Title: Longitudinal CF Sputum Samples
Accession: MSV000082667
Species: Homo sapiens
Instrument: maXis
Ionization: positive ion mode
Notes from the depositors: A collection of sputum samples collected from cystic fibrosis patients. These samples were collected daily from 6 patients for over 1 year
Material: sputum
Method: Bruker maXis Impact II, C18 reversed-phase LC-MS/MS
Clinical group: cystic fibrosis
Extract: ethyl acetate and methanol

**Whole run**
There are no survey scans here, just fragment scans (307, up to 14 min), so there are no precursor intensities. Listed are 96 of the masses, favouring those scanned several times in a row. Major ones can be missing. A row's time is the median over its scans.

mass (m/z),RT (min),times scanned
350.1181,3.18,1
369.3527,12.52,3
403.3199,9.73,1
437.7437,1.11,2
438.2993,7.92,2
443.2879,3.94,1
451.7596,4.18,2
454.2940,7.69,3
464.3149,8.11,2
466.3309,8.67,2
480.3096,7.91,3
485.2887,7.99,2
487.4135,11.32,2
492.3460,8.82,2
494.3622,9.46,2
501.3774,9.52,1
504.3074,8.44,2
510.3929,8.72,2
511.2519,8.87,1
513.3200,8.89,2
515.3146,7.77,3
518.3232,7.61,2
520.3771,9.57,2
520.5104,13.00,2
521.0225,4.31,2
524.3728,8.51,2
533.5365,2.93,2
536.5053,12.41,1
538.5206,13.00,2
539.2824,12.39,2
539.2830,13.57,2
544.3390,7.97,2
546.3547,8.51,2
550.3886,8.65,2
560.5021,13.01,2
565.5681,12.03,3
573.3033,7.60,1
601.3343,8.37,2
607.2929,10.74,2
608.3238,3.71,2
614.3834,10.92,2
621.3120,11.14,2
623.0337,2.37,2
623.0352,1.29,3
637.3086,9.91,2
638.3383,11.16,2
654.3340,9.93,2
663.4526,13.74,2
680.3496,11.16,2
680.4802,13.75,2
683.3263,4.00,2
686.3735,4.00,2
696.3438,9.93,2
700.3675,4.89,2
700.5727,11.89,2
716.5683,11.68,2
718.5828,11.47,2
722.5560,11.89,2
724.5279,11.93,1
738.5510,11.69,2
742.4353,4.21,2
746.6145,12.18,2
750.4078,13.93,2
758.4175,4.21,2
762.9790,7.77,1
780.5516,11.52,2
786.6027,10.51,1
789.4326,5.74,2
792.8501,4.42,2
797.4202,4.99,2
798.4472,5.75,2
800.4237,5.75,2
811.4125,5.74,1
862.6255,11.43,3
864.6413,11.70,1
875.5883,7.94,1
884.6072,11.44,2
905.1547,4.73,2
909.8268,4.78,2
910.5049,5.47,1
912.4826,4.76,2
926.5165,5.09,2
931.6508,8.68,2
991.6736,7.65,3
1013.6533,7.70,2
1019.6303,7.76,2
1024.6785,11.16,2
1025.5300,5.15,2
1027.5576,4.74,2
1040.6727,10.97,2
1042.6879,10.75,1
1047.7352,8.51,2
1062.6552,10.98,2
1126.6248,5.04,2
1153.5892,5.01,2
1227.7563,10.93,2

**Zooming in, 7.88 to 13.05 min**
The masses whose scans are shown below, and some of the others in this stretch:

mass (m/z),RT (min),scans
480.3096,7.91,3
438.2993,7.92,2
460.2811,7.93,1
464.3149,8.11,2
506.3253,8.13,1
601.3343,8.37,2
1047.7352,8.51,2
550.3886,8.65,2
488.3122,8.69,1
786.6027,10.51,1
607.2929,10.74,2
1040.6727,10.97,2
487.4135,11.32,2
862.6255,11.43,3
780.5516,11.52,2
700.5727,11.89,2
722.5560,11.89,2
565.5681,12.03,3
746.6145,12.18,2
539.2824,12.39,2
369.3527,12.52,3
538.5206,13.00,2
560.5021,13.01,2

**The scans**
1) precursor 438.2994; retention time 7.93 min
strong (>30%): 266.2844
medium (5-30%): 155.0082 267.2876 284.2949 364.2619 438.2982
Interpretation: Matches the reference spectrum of LPE O-16:1: C21H44NO6P, ion [M+H]+. Belongs to ether lysophosphatidylethanolamine.
Peak assignments: 438.2982: precursor; 364.2619: C18H39NO4P+; 284.2949: C18H38NO+; 266.2844: C18H36N+

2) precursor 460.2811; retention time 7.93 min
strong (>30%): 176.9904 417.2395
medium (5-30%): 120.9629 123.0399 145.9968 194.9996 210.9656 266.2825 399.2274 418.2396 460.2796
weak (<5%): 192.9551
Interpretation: Comes out with scan 1, and together they fit one molecule, C21H44NO6P, as [M+H]+ there and [M+Na]+ here. That would make the ion C21H44NNaO6P+.

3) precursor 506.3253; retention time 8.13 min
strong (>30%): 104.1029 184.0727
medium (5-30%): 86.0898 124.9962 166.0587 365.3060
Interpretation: Best ion formula, uncertain: C25H49NO7P+. The call may need more than this one scan. (p = 0.52).
Peak assignments: 184.0727: C5H15NO4P+

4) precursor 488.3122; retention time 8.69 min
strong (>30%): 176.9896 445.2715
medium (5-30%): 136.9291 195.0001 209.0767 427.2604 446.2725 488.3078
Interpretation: Ion formula C23H48NNaO6P+; adduct and structure open. A better scan would help confirm this.

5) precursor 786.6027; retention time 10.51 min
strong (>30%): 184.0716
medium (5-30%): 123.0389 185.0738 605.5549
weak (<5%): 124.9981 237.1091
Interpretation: phosphatidylcholine; PC 36:2; C44H84NO8P; [M+H]+.

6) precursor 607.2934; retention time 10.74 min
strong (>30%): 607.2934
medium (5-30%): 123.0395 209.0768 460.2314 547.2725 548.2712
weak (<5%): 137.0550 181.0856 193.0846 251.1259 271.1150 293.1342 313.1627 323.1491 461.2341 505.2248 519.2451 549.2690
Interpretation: Best ion formula, uncertain: C36H39N4O5+.

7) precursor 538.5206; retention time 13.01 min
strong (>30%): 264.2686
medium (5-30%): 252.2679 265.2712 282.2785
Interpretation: Fragments are those of a ceramide. Mass fits Cer 18:1;O2/16:0, C34H67NO3, as [M+H]+.
Peak assignments: 282.2785: C18H36NO+; 264.2686: C18H34N+; 252.2679: C17H34N+

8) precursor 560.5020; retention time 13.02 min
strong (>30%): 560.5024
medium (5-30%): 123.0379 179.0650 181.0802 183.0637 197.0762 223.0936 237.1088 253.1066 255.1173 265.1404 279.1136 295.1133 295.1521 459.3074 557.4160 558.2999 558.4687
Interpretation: Comes out with scan 7, and together they fit one molecule, C34H67NO3, as [M+H]+ there and [M+Na]+ here. The ion is then C34H67NNaO3+.

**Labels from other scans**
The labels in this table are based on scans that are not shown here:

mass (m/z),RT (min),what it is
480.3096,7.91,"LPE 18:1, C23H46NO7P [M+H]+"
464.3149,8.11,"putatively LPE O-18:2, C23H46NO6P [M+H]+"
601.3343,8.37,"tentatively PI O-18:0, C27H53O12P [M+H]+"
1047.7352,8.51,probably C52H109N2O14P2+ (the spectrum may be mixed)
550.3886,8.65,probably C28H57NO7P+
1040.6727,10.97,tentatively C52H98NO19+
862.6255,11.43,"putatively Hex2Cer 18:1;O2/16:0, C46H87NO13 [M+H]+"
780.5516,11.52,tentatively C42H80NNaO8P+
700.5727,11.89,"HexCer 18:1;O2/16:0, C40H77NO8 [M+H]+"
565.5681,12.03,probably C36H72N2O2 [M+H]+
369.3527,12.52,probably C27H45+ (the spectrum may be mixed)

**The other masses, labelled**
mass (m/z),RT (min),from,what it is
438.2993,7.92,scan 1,"putatively LPE O-16:1, C21H44NO6P [M+H]+"
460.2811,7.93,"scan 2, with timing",probably [M+Na]+ of the molecule that gives 438.2993 (putatively LPE O-16:1)
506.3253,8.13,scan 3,tentatively C25H49NO7P+
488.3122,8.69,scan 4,probably C23H48NNaO6P+
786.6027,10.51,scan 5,"PC 36:2, C44H84NO8P [M+H]+"
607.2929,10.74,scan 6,tentatively C36H39N4O5+
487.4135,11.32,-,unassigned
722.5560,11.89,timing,probably [M+Na]+ of the molecule that gives 700.5727 (HexCer 18:1;O2/16:0)
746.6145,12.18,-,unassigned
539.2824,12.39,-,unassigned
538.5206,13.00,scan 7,"Cer 18:1;O2/16:0, C34H67NO3 [M+H]+"
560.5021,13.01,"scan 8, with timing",probably [M+Na]+ of the molecule that gives 538.5206 (Cer 18:1;O2/16:0)

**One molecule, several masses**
- At 7.92 min, 2 masses probably come from one molecule, putatively LPE O-16:1 (C21H44NO6P): 438.2993 [M+H]+ and 460.2811 [M+Na]+.
- At 11.89 min, 2 masses probably come from one molecule, HexCer 18:1;O2/16:0 (C40H77NO8): 700.5727 [M+H]+ and 722.5560 [M+Na]+.
- At 13.00 min, 2 masses probably come from one molecule, Cer 18:1;O2/16:0 (C34H67NO3): 538.5206 [M+H]+ and 560.5021 [M+Na]+.